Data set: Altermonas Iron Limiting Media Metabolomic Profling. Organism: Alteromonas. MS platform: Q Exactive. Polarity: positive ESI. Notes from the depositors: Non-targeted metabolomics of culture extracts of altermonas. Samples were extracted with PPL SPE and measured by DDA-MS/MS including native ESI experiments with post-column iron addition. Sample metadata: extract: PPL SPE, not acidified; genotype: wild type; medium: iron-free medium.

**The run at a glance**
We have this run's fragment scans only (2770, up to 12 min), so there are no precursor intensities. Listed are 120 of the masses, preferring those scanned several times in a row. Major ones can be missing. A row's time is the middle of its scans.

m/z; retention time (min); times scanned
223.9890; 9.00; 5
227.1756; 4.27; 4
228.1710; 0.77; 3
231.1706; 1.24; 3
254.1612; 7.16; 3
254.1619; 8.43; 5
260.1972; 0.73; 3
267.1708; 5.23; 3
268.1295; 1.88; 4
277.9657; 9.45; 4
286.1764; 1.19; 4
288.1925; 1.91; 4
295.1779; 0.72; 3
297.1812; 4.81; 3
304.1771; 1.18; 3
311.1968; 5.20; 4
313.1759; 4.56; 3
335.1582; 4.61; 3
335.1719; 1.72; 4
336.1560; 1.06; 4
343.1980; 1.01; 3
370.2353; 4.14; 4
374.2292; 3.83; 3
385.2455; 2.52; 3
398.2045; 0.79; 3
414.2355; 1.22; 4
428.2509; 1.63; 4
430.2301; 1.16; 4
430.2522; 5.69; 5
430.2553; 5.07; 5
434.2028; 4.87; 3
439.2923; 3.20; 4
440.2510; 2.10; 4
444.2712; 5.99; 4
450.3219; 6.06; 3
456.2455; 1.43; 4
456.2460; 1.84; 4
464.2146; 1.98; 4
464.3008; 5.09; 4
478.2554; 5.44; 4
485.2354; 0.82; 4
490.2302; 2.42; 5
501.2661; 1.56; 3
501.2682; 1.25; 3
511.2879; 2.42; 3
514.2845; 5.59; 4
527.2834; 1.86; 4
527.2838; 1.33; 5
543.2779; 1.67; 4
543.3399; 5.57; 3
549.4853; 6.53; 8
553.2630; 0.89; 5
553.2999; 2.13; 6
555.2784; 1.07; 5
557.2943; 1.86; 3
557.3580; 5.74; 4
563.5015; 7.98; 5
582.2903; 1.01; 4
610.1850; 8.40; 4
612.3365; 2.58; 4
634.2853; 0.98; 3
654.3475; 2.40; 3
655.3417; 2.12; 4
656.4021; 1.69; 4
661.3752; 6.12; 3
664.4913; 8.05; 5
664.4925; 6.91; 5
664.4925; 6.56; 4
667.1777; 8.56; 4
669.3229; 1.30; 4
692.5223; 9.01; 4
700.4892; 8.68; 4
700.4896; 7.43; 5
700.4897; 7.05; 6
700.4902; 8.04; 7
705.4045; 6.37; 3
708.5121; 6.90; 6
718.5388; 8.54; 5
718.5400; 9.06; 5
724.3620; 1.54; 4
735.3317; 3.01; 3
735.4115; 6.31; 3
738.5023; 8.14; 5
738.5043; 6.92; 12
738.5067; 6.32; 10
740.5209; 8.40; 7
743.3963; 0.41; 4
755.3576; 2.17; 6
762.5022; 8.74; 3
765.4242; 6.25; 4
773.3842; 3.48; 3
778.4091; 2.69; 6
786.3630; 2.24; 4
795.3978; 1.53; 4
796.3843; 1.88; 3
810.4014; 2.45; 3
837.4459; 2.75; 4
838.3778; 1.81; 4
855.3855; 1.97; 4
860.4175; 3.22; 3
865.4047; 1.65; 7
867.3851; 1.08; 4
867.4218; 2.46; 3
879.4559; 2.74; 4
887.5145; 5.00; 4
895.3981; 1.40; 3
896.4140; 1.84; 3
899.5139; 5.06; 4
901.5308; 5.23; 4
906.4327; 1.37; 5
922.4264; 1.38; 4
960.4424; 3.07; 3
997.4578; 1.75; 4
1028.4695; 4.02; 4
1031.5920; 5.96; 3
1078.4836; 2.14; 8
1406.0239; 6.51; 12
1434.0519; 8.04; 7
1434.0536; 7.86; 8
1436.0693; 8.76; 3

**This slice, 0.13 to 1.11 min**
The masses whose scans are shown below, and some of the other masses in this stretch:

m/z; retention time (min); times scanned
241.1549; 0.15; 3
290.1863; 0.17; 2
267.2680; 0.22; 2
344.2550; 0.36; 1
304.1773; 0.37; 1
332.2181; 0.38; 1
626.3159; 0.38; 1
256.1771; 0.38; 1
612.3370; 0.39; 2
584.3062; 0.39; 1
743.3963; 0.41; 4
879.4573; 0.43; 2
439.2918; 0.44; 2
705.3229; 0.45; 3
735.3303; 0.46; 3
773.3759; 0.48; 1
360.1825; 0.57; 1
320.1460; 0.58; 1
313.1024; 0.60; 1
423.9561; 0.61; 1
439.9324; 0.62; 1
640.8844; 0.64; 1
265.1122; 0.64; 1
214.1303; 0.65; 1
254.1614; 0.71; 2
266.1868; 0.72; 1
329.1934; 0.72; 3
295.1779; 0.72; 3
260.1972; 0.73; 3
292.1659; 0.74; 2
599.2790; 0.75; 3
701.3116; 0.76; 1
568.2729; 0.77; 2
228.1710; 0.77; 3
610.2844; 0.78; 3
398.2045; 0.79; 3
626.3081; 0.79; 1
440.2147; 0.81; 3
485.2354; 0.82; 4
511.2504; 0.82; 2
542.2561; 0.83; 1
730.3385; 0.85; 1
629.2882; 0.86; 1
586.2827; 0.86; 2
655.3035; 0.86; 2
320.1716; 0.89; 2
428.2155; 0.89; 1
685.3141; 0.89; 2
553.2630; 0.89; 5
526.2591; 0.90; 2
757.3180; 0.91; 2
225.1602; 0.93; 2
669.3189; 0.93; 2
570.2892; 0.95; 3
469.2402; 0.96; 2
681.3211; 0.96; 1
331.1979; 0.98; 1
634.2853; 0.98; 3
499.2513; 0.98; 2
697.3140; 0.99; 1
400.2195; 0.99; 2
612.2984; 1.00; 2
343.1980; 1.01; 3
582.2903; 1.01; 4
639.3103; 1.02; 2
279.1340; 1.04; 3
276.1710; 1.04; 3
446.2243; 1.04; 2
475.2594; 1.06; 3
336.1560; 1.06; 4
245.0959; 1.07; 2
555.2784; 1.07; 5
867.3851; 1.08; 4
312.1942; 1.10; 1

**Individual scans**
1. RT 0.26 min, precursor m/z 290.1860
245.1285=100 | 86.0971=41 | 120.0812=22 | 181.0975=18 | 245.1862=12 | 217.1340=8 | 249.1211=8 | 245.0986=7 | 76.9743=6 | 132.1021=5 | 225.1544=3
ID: Ranked ion formulas (unconfirmed): C16H24N3O2+ 0.48. Mass differences fit C2H7N to 245.1285. Small ions: 132.1021 C6H14NO2+, 120.0812 C8H10N+, 86.0971 C5H12N+.

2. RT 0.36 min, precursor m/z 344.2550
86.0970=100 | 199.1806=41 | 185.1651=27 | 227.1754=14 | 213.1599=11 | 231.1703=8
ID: Tentatively Val-Leu-Ile, CCC(C)C(NC(=O)C(CC(C)C)NC(=O)C(N)C(C)C)C(=O)O or a related isomer (C17H33N3O4, [M+H]+). Likely class: Polypeptides.
Annotated peaks:
- 231.1703 = C11H23N2O3+ (C6H11NO lost)
- 227.1754 = C12H23N2O2+ (C5H11NO2 lost)
- 213.1599 = C11H21N2O2+ (C6H13NO2 lost)
- 199.1806 = C11H23N2O+ (C6H11NO3 lost)
- 185.1651 = C10H21N2O+ (C7H13NO3 lost)
- 86.0970 = C5H12N+

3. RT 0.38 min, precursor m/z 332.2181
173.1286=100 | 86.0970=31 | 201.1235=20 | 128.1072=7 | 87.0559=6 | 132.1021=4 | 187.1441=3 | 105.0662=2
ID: C15H30N3O5+; most likely C15H29N3O5 as [M+H]+. No structure assigned. Likely class: Carboxylic acids and derivatives.
Annotated peaks:
- 201.1235 = C9H17N2O3+ (C6H13NO2 lost)
- 173.1286 = C8H17N2O2+ (C7H13NO3 lost)
- 132.1021 = C6H14NO2+
- 128.1072 = C7H14NO+
- 87.0559 = C3H7N2O+
- 86.0970 = C5H12N+
Candidates for C15H29N3O5 [M+H]+, with the chance of each:
- Ser-Ile-Ile, CCC(C)C(NC(=O)C(NC(=O)C(N)CO)C(C)CC)C(=O)O: 0.16
- Ser-Ile-Leu, CCC(C)C(NC(=O)C(N)CO)C(=O)NC(CC(C)C)C(=O)O: 0.10
- Ser-Leu-Leu, CC(C)CC(NC(=O)C(CC(C)C)NC(=O)C(N)CO)C(=O)O: 0.04
- Ser-Leu-Ile, CCC(C)C(NC(=O)C(CC(C)C)NC(=O)C(N)CO)C(=O)O: 0.04
- other: 0.66

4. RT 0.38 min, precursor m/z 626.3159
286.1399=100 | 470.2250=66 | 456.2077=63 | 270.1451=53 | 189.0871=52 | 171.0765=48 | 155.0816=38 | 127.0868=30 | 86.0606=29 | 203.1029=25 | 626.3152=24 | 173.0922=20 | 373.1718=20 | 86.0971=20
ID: C27H44N7O10+; most likely C27H43N7O10 as [M+H]+. No structure assigned.
Annotated peaks:
- 626.3152 = C27H44N7O10+ (precursor)
- 470.2250 = C20H32N5O8+ (C7H12N2O2 lost)
- 373.1718 = C15H25N4O7+
- 286.1399 = C12H20N3O5+
- 270.1451 = C12H20N3O4+
- 203.1029 = C8H15N2O4+
- 189.0871 = C7H13N2O4+
- 173.0922 = C7H13N2O3+
- 171.0765 = C7H11N2O3+
- 155.0816 = C7H11N2O2+
- 127.0868 = C6H11N2O+
- 86.0971 = C5H12N+
- 86.0606 = C4H8NO+

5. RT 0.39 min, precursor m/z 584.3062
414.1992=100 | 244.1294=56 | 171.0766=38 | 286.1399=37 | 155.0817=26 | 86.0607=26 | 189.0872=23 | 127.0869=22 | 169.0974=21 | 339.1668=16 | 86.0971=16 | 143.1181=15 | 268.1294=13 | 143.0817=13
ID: Best ion formula, uncertain: C25H42N7O9+.
Annotated peaks:
- 414.1992 = C17H28N5O7+ (C8H14N2O2 lost)
- 286.1399 = C12H20N3O5+
- 268.1294 = C12H18N3O4+
- 244.1294 = C10H18N3O4+
- 189.0872 = C7H13N2O4+
- 171.0766 = C7H11N2O3+
- 169.0974 = C8H13N2O2+
- 155.0817 = C7H11N2O2+
- 143.1181 = C7H15N2O+
- 143.0817 = C6H11N2O2+
- 127.0869 = C6H11N2O+
- 86.0971 = C5H12N+
- 86.0607 = C4H8NO+

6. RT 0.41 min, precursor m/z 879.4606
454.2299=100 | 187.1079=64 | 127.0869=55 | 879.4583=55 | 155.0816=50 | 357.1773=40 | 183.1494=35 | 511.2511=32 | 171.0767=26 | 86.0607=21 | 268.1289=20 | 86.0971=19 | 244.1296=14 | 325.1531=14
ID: Best ion formula, uncertain: C39H63N10O13+.
Annotated peaks:
- 879.4583 = C39H63N10O13+ (precursor)
- 325.1531 = C15H17N8O+
- 268.1289 = C12H18N3O4+
- 244.1296 = C10H18N3O4+
- 187.1079 = C8H15N2O3+
- 183.1494 = C10H19N2O+
- 171.0767 = C7H11N2O3+
- 155.0816 = C7H11N2O2+
- 127.0869 = C6H11N2O+
- 86.0971 = C5H12N+
- 86.0607 = C4H8NO+

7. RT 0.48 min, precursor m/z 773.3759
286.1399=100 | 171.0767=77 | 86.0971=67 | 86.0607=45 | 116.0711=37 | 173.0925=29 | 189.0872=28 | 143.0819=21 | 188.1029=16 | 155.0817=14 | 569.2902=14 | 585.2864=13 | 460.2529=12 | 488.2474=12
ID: Small ions: 173.0925 C7H13N2O3+, 171.0767 C7H11N2O3+, 155.0817 C7H11N2O2+, 143.0819 C6H11N2O2+, 116.0711 C5H10NO2+, 86.0971 C5H12N+, 86.0607 C4H8NO+.

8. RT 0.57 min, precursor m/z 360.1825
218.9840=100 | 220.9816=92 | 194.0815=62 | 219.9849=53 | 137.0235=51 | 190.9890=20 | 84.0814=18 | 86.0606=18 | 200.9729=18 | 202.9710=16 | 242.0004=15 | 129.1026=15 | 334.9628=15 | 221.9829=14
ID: Small ions: 129.1026 C6H13N2O+, 86.0606 C4H8NO+, 84.0814 C5H10N+.

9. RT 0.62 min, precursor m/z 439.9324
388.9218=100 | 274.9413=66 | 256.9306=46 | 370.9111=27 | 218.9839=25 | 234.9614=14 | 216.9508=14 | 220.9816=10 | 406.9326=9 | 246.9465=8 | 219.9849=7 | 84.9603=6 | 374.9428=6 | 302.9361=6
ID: Reads as inorganic or metal-containing ion.

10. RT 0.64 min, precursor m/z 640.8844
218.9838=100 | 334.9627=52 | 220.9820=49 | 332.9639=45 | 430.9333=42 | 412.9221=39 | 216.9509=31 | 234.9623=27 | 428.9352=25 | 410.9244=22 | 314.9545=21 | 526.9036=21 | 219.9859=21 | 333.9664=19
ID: Reads as inorganic or metal-containing ion.

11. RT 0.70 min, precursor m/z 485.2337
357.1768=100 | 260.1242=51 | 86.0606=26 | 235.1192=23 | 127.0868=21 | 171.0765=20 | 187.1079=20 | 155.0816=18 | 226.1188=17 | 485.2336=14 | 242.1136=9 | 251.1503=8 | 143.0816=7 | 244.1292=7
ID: C20H33N6O8+; most likely C20H32N6O8 as [M+H]+. No structure assigned. Likely class: Polypeptides.
Annotated peaks:
- 485.2336 = C20H33N6O8+ (precursor)
- 357.1768 = C15H25N4O6+ (C5H8N2O2 lost)
- 260.1242 = C10H18N3O5+
- 251.1503 = C12H19N4O2+
- 244.1292 = C10H18N3O4+
- 242.1136 = C10H16N3O4+
- 235.1192 = C11H15N4O2+
- 226.1188 = C10H16N3O3+
- 187.1079 = C8H15N2O3+
- 171.0765 = C7H11N2O3+
- 155.0816 = C7H11N2O2+
- 143.0816 = C6H11N2O2+
- 127.0868 = C6H11N2O+
- 86.0606 = C4H8NO+

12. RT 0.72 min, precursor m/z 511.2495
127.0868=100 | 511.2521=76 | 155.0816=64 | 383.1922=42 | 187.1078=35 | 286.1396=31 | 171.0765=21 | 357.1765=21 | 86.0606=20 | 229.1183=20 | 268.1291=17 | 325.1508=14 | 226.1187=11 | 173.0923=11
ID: C22H35N6O8+; most likely C22H34N6O8 as [M+H]+. No structure assigned. This scan alone may not settle the call.
Annotated peaks:
- 511.2521 = C22H35N6O8+ (precursor)
- 383.1922 = C17H27N4O6+ (C5H8N2O2 lost)
- 357.1765 = C15H25N4O6+ (C7H10N2O2 lost)
- 325.1508 = C14H21N4O5+ (C8H14N2O3 lost)
- 286.1396 = C12H20N3O5+
- 268.1291 = C12H18N3O4+
- 229.1183 = C10H17N2O4+
- 226.1187 = C10H16N3O3+
- 187.1078 = C8H15N2O3+
- 173.0923 = C7H13N2O3+
- 171.0765 = C7H11N2O3+
- 155.0816 = C7H11N2O2+
- 127.0868 = C6H11N2O+
- 86.0606 = C4H8NO+

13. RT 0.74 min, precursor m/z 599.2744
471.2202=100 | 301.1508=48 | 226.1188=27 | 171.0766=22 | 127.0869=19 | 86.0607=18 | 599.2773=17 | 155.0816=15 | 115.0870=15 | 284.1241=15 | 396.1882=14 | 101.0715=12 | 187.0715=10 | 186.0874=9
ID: Small ions: 171.0766 C7H11N2O3+, 155.0816 C7H11N2O2+, 127.0869 C6H11N2O+, 115.0870 C5H11N2O+, 101.0715 C4H9N2O+, 86.0607 C4H8NO+.

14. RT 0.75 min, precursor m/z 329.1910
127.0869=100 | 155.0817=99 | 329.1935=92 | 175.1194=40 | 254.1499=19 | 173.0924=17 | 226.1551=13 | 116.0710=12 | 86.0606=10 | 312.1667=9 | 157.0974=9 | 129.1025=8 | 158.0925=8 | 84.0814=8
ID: C13H25N6O4+; most likely C13H24N6O4 as [M+H]+. No structure assigned.
Annotated peaks:
- 329.1935 = C13H25N6O4+ (precursor)
- 312.1667 = C13H22N5O4+ (NH3 lost)
- 254.1499 = C12H20N3O3+ (CH5N3O lost)
- 226.1551 = C11H20N3O2+ (C2H5N3O2 lost)
- 175.1194 = C6H15N4O2+ (C7H10N2O2 lost)
- 173.0924 = C7H13N2O3+ (C6H12N4O lost)
- 158.0925 = C6H12N3O2+ (C7H13N3O2 lost)
- 157.0974 = C7H13N2O2+ (C6H12N4O2 lost)
- 155.0817 = C7H11N2O2+ (C6H14N4O2 lost)
- 129.1025 = C6H13N2O+
- 127.0869 = C6H11N2O+
- 116.0710 = C5H10NO2+
- 86.0606 = C4H8NO+
- 84.0814 = C5H10N+

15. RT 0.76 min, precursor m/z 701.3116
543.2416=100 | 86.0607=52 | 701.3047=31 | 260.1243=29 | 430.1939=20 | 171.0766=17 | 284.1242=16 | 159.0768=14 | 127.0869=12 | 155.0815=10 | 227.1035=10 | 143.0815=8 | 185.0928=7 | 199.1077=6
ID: Small ions: 171.0766 C7H11N2O3+, 159.0768 C6H11N2O3+, 155.0815 C7H11N2O2+, 143.0815 C6H11N2O2+, 127.0869 C6H11N2O+, 86.0607 C4H8NO+.

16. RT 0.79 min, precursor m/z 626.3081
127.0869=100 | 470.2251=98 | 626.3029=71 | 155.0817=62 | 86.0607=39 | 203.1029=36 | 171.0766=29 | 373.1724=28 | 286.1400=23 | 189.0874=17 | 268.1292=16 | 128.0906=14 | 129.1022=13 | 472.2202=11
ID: Ranked ion formulas (unconfirmed): C33H44N3O9+ 0.19. Small ions: 171.0766 C7H11N2O3+, 155.0817 C7H11N2O2+, 129.1022 C6H13N2O+, 127.0869 C6H11N2O+, 86.0607 C4H8NO+.

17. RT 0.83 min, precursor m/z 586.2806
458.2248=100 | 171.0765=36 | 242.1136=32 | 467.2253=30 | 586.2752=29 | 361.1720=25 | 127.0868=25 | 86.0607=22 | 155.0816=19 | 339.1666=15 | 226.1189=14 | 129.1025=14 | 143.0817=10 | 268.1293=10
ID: Ranked ion formulas (unconfirmed): C27H44N3O9S+ 0.15. Small ions: 171.0765 C7H11N2O3+, 155.0816 C7H11N2O2+, 143.0817 C6H11N2O2+, 129.1025 C6H13N2O+, 127.0868 C6H11N2O+, 86.0607 C4H8NO+.

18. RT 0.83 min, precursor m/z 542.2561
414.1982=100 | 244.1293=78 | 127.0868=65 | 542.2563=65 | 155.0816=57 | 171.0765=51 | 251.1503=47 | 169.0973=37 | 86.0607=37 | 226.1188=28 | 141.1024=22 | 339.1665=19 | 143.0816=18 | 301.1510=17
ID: Small ions: 171.0765 C7H11N2O3+, 169.0973 C8H13N2O2+, 155.0816 C7H11N2O2+, 143.0816 C6H11N2O2+, 141.1024 C7H13N2O+, 127.0868 C6H11N2O+, 86.0607 C4H8NO+.

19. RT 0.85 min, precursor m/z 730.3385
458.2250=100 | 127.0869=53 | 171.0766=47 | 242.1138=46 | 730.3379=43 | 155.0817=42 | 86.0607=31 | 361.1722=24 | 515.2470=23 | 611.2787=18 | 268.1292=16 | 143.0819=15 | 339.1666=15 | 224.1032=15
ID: Small ions: 171.0766 C7H11N2O3+, 155.0817 C7H11N2O2+, 143.0819 C6H11N2O2+, 127.0869 C6H11N2O+, 86.0607 C4H8NO+.

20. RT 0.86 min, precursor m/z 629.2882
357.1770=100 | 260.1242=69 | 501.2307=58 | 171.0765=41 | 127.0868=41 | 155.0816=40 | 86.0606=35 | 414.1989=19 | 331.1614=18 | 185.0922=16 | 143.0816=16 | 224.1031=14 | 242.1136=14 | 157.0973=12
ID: Ranked ion formulas (unconfirmed): C24H45N4O15+ 0.84. If right, neutral C24H44N4O15, [M+H]+. If C24H45N4O15+: assigned ions: 501.2307 C19H37N2O13+, 414.1989 C16H32NO11+, 260.1242 C10H18N3O5+, 242.1136 C10H16N3O4+, 224.1031 C10H14N3O3+, 185.0922 C8H13N2O3+, 171.0765 C7H11N2O3+, 157.0973 C7H13N2O2+, 155.0816 C7H11N2O2+, 143.0816 C6H11N2O2+, 127.0868 C6H11N2O+, 86.0606 C4H8NO+.

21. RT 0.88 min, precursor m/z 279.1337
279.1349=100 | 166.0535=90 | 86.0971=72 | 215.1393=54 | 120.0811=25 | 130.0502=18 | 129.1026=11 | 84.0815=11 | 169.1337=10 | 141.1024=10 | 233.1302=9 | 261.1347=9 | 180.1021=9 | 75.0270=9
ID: C14H19N2O4+; most likely C14H18N2O4 as [M+H]+. No structure assigned. This scan alone may not settle the call.
Annotated peaks:
- 279.1349 = C14H19N2O4+ (precursor)
- 180.1021 = C10H14NO2+ (C4H5NO2 lost)
- 166.0535 = C11H6N2+•
- 141.1024 = C7H13N2O+ (C7H6O3 lost)
- 130.0502 = C5H8NO3+ (C9H11NO lost)
- 129.1026 = C6H13N2O+ (C8H6O3 lost)
- 120.0811 = C8H10N+ (C6H9NO4 lost)
- 86.0971 = C5H12N+ (C9H7NO4 lost)
- 84.0815 = C5H10N+ (C9H9NO4 lost)
Candidates for C14H18N2O4 [M+H]+, with the chance of each:
- tyrosyl-proline, NC(Cc1ccc(O)cc1)C(=O)N1CCCC1C(=O)O: 0.26
- other: 0.74

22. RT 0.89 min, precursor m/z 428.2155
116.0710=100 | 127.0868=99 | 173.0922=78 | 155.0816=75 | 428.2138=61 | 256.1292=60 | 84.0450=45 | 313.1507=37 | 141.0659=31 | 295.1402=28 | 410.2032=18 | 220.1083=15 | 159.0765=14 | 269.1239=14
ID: C18H30N5O7+; most likely C18H29N5O7 as [M+H]+. No structure assigned.
Annotated peaks:
- 428.2138 = C18H30N5O7+ (precursor)
- 410.2032 = C18H28N5O6+ (H2O lost)
- 313.1507 = C13H21N4O5+ (C5H9NO2 lost)
- 295.1402 = C13H19N4O4+ (C5H11NO3 lost)
- 269.1239 = C11H17N4O4+ (C7H13NO3 lost)
- 256.1292 = C11H18N3O4+ (C7H12N2O3 lost)
- 220.1083 = C11H14N3O2+
- 173.0922 = C7H13N2O3+
- 159.0765 = C6H11N2O3+
- 155.0816 = C7H11N2O2+
- 141.0659 = C6H9N2O2+
- 127.0868 = C6H11N2O+
- 116.0710 = C5H10NO2+
- 84.0450 = C4H6NO+
Candidates for C18H29N5O7 [M+H]+, with the chance of each:
- CC(O)C(NC(=O)C1CCCN1C(=O)CN)C(=O)NCC(=O)N1CCCC1C(=O)O (in silico): 0.18
- other: 0.82

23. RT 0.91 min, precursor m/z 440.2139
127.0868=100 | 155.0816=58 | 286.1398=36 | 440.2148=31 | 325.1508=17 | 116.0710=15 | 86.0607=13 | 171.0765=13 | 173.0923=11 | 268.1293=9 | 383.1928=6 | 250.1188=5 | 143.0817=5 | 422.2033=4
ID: [M+H]+ of C19H29N5O7; probably NCC(=O)N1CCCC1C(=O)N1CC(O)CC1C(=O)NCC(=O)N1CCCC1C(=O)O or a near isomer.
Annotated peaks:
- 440.2148 = C19H30N5O7+ (precursor)
- 383.1928 = C17H27N4O6+ (C2H3NO lost)
- 325.1508 = C14H21N4O5+ (C5H9NO2 lost)
- 286.1398 = C12H20N3O5+ (C7H10N2O2 lost)
- 268.1293 = C12H18N3O4+ (C7H12N2O3 lost)
- 250.1188 = C12H16N3O3+ (C7H14N2O4 lost)
- 173.0923 = C7H13N2O3+
- 171.0765 = C7H11N2O3+
- 155.0816 = C7H11N2O2+
- 143.0817 = C6H11N2O2+
- 127.0868 = C6H11N2O+
- 116.0710 = C5H10NO2+
- 86.0607 = C4H8NO+

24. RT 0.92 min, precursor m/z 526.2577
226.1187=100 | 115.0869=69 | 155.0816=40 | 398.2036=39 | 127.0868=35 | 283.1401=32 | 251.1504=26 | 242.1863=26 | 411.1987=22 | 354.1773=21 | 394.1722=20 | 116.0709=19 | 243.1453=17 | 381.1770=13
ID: Small ions: 155.0816 C7H11N2O2+, 127.0868 C6H11N2O+, 116.0709 C5H10NO2+, 115.0869 C5H11N2O+.

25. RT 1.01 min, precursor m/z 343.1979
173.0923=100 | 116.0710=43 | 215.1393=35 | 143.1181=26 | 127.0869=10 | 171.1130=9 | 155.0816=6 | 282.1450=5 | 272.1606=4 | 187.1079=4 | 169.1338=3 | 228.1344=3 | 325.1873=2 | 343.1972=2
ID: C15H27N4O5+; most likely C15H26N4O5 as [M+H]+. No structure assigned. Likely class: Polypeptides.
Annotated peaks:
- 343.1972 = C15H27N4O5+ (precursor)
- 282.1450 = C13H20N3O4+ (C2H7NO lost)
- 272.1606 = C12H22N3O4+ (C3H5NO lost)
- 215.1393 = C10H19N2O3+ (C5H8N2O2 lost)
- 187.1079 = C8H15N2O3+ (C7H12N2O2 lost)
- 173.0923 = C7H13N2O3+ (C8H14N2O2 lost)
- 171.1130 = C8H15N2O2+ (C7H12N2O3 lost)
- 155.0816 = C7H11N2O2+ (C8H16N2O3 lost)
- 143.1181 = C7H15N2O+
- 127.0869 = C6H11N2O+
- 116.0710 = C5H10NO2+
Candidates for C15H26N4O5 [M+H]+, with the chance of each:
- CC(N)C(=O)NCC(=O)N1CCCC1C(=O)NC(C(=O)O)C(C)C (in silico): 0.16
- other: 0.84

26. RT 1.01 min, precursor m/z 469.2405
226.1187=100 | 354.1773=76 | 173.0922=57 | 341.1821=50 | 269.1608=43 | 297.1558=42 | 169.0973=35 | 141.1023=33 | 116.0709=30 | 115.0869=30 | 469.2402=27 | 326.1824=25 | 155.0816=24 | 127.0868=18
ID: C20H33N6O7+; most likely C20H32N6O7 as [M+H]+. No structure assigned. Likely class: Polypeptides.
Annotated peaks:
- 469.2402 = C20H33N6O7+ (precursor)
- 354.1773 = C15H24N5O5+ (C5H9NO2 lost)
- 341.1821 = C15H25N4O5+ (C5H8N2O2 lost)
- 326.1824 = C14H24N5O4+ (C6H9NO3 lost)
- 297.1558 = C13H21N4O4+ (C7H12N2O3 lost)
- 226.1187 = C10H16N3O3+
- 173.0922 = C7H13N2O3+
- 169.0973 = C8H13N2O2+
- 155.0816 = C7H11N2O2+
- 141.1023 = C7H13N2O+
- 127.0868 = C6H11N2O+
- 116.0709 = C5H10NO2+
- 115.0869 = C5H11N2O+
Candidates for C20H32N6O7 [M+H]+, with the chance of each:
- CC(N)C(=O)NCC(=O)N1CCCC1C(=O)NC(C)C(=O)NCC(=O)N1CCCC1C(=O)O (in silico): 0.21
- other: 0.79

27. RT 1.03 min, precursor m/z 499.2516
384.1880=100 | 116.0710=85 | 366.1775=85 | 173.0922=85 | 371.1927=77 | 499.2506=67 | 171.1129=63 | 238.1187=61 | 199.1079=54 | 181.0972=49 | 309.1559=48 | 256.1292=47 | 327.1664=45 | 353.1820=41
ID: C21H35N6O8+; most likely C21H34N6O8 as [M+H]+. No structure assigned. Likely class: Polypeptides.
Annotated peaks:
- 499.2506 = C21H35N6O8+ (precursor)
- 384.1880 = C16H26N5O6+ (C5H9NO2 lost)
- 371.1927 = C16H27N4O6+ (C5H8N2O2 lost)
- 366.1775 = C16H24N5O5+ (C5H11NO3 lost)
- 353.1820 = C16H25N4O5+ (C5H10N2O3 lost)
- 327.1664 = C14H23N4O5+ (C7H12N2O3 lost)
- 256.1292 = C11H18N3O4+
- 238.1187 = C11H16N3O3+
- 199.1079 = C9H15N2O3+
- 181.0972 = C9H13N2O2+
- 173.0922 = C7H13N2O3+
- 171.1129 = C8H15N2O2+
- 116.0710 = C5H10NO2+

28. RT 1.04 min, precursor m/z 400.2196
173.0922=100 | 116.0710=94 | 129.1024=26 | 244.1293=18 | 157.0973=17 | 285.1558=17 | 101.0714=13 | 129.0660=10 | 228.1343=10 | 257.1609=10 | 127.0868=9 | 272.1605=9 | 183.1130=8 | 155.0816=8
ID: C17H30N5O6+; most likely C17H29N5O6 as [M+H]+. No structure assigned. Likely class: Polypeptides.
Annotated peaks:
- 285.1558 = C12H21N4O4+ (C5H9NO2 lost)
- 272.1605 = C12H22N3O4+ (C5H8N2O2 lost)
- 257.1609 = C11H21N4O3+ (C6H9NO3 lost)
- 244.1293 = C10H18N3O4+ (C7H12N2O2 lost)
- 228.1343 = C10H18N3O3+ (C7H12N2O3 lost)
- 183.1130 = C9H15N2O2+
- 173.0922 = C7H13N2O3+
- 157.0973 = C7H13N2O2+
- 155.0816 = C7H11N2O2+
- 129.1024 = C6H13N2O+
- 129.0660 = C5H9N2O2+
- 127.0868 = C6H11N2O+
- 116.0710 = C5H10NO2+
- 101.0714 = C4H9N2O+

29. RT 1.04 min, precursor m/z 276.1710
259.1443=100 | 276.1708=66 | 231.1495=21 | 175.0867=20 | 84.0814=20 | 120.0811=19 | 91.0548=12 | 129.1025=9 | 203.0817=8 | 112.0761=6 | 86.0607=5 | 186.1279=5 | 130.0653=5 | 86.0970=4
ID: The ion is C15H22N3O2+. Likely class: Carboxylic acids and derivatives.
Annotated peaks:
- 276.1708 = C15H22N3O2+ (precursor)
- 259.1443 = C15H19N2O2+ (NH3 lost)
- 231.1495 = C14H19N2O+ (CH3NO lost)
- 203.0817 = C11H11N2O2+ (C4H11N lost)
- 186.1279 = C13H16N+ (C2H6N2O2 lost)
- 175.0867 = C10H11N2O+ (C5H11NO lost)
- 130.0653 = C9H8N+ (C6H14N2O2 lost)
- 129.1025 = C6H13N2O+ (C9H9NO lost)
- 120.0811 = C8H10N+ (C7H12N2O2 lost)
- 112.0761 = C6H10NO+ (C9H12N2O lost)
- 91.0548 = C7H7+ (C8H15N3O2 lost)
- 86.0607 = C4H8NO+ (C11H14N2O lost)
- 84.0814 = C5H10N+ (C10H12N2O2 lost)
Candidates for C15H21N3O2 [M+H]+, with the chance of each:
- 3-(4-aminobutyl)-6-benzylpiperazine-2,5-dione, NCCCCC1NC(=O)C(Cc2ccccc2)NC1=O: 0.41
- other: 0.59

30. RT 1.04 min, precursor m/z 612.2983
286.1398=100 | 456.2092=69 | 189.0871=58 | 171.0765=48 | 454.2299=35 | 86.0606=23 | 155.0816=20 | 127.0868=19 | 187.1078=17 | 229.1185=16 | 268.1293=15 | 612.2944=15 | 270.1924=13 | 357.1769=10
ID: C26H42N7O10+; most likely C26H41N7O10 as [M+H]+. No structure assigned. This scan alone may not settle the call.
Annotated peaks:
- 612.2944 = C26H42N7O10+ (precursor)
- 456.2092 = C19H30N5O8+ (C7H12N2O2 lost)
- 454.2299 = C20H32N5O7+ (C6H10N2O3 lost)
- 286.1398 = C12H20N3O5+
- 270.1924 = C12H24N5O2+
- 268.1293 = C12H18N3O4+
- 229.1185 = C10H17N2O4+
- 189.0871 = C7H13N2O4+
- 187.1078 = C8H15N2O3+
- 171.0765 = C7H11N2O3+
- 155.0816 = C7H11N2O2+
- 127.0868 = C6H11N2O+
- 86.0606 = C4H8NO+

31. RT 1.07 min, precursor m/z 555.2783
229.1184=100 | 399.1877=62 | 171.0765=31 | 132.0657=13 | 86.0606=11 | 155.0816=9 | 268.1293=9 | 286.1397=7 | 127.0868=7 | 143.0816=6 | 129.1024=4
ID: C24H39N6O9+; most likely C24H38N6O9 as [M+H]+. No structure assigned.
Annotated peaks:
- 399.1877 = C17H27N4O7+ (C7H12N2O2 lost)
- 286.1397 = C12H20N3O5+
- 268.1293 = C12H18N3O4+
- 229.1184 = C10H17N2O4+
- 171.0765 = C7H11N2O3+
- 155.0816 = C7H11N2O2+
- 143.0816 = C6H11N2O2+
- 132.0657 = C5H10NO3+
- 129.1024 = C6H13N2O+
- 127.0868 = C6H11N2O+
- 86.0606 = C4H8NO+
Candidates for C24H38N6O9 [M+H]+, with the chance of each:
- CC(C)C(NC(=O)CN)C(=O)N1CC(O)CC1C(=O)NCC(=O)N1CCCC1C(=O)N1CC(O)CC1C(=O)O (in silico): 0.13
- other: 0.87

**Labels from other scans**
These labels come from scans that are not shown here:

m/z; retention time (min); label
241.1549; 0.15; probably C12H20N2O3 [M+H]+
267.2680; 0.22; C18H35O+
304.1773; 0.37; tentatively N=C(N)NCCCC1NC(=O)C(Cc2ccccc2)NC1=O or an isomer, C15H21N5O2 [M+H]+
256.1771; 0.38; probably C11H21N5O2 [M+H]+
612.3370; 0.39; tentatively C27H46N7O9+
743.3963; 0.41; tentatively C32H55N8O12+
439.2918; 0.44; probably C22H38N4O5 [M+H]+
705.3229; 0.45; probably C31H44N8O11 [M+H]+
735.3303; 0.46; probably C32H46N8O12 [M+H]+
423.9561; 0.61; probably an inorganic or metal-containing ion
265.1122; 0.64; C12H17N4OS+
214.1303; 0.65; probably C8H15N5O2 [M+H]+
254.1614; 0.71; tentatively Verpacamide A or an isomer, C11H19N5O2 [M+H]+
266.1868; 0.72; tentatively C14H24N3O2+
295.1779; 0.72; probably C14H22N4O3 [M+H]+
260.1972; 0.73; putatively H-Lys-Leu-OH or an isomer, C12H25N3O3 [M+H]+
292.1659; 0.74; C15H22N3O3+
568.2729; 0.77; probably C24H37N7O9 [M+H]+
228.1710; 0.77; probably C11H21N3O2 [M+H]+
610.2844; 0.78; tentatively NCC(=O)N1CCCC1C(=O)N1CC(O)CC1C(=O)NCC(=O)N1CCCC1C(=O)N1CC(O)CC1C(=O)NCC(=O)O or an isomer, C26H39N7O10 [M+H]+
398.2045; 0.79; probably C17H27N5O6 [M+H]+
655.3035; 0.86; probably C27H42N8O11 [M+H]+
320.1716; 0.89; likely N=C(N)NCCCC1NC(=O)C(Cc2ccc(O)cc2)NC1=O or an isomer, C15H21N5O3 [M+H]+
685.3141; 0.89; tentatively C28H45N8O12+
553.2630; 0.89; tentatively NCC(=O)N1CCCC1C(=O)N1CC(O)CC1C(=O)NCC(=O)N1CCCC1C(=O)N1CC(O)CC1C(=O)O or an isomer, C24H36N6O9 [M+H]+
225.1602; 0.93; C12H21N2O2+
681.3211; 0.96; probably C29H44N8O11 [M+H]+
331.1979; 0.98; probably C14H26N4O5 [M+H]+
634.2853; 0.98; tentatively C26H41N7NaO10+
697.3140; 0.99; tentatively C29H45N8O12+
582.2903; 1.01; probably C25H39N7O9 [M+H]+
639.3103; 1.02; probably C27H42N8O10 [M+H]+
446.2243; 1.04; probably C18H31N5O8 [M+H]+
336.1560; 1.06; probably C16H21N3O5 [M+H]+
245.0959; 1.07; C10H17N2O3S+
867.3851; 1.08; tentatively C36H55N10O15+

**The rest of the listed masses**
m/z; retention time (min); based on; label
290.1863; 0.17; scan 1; unlabelled
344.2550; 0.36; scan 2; tentatively Val-Leu-Ile or an isomer, C17H33N3O4 [M+H]+
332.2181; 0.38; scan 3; probably C15H29N3O5 [M+H]+
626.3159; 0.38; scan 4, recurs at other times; probably C27H43N7O10 [M+H]+ (perhaps background, or a peak's tail)
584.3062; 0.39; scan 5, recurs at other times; tentatively C25H42N7O9+ (perhaps background, or a peak's tail)
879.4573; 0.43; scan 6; tentatively C39H63N10O13+
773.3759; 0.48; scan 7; unlabelled
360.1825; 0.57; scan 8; unlabelled
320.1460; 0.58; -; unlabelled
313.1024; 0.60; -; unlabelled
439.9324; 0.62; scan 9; probably an inorganic or metal-containing ion
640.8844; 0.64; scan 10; probably an inorganic or metal-containing ion
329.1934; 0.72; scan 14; probably C13H24N6O4 [M+H]+
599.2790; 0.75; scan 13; unlabelled
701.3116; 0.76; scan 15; unlabelled
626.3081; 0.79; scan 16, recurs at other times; unlabelled (perhaps background, or a peak's tail)
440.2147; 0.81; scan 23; likely NCC(=O)N1CCCC1C(=O)N1CC(O)CC1C(=O)NCC(=O)N1CCCC1C(=O)O or an isomer, C19H29N5O7 [M+H]+
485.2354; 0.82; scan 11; probably C20H32N6O8 [M+H]+
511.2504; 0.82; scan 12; probably C22H34N6O8 [M+H]+
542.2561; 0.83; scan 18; unlabelled
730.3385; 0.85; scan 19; unlabelled
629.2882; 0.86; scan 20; unlabelled
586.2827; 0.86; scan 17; unlabelled
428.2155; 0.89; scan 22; probably C18H29N5O7 [M+H]+
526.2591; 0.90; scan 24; unlabelled
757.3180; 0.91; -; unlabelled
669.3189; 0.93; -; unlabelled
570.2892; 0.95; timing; probably [M+NH4]+ of the molecule that gives 553.2630 (C24H36N6O9)
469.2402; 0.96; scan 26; probably C20H32N6O7 [M+H]+
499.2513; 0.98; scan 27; probably C21H34N6O8 [M+H]+
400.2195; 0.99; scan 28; probably C17H29N5O6 [M+H]+
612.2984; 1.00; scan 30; probably C26H41N7O10 [M+H]+
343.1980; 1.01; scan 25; probably C15H26N4O5 [M+H]+
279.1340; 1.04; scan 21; probably C14H18N2O4 [M+H]+
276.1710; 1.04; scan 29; C15H22N3O2+
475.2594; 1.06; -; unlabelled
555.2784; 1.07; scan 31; probably C24H38N6O9 [M+H]+
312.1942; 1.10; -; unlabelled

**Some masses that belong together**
- At 0.89 min, 2 masses probably come from one molecule, tentatively NCC(=O)N1CCCC1C(=O)N1CC(O)CC1C(=O)NCC(=O)N1CCCC1C(=O)N1CC(O)CC1C(=O)O or an isomer (C24H36N6O9): 553.2630 [M+H]+ and 570.2892 [M+NH4]+.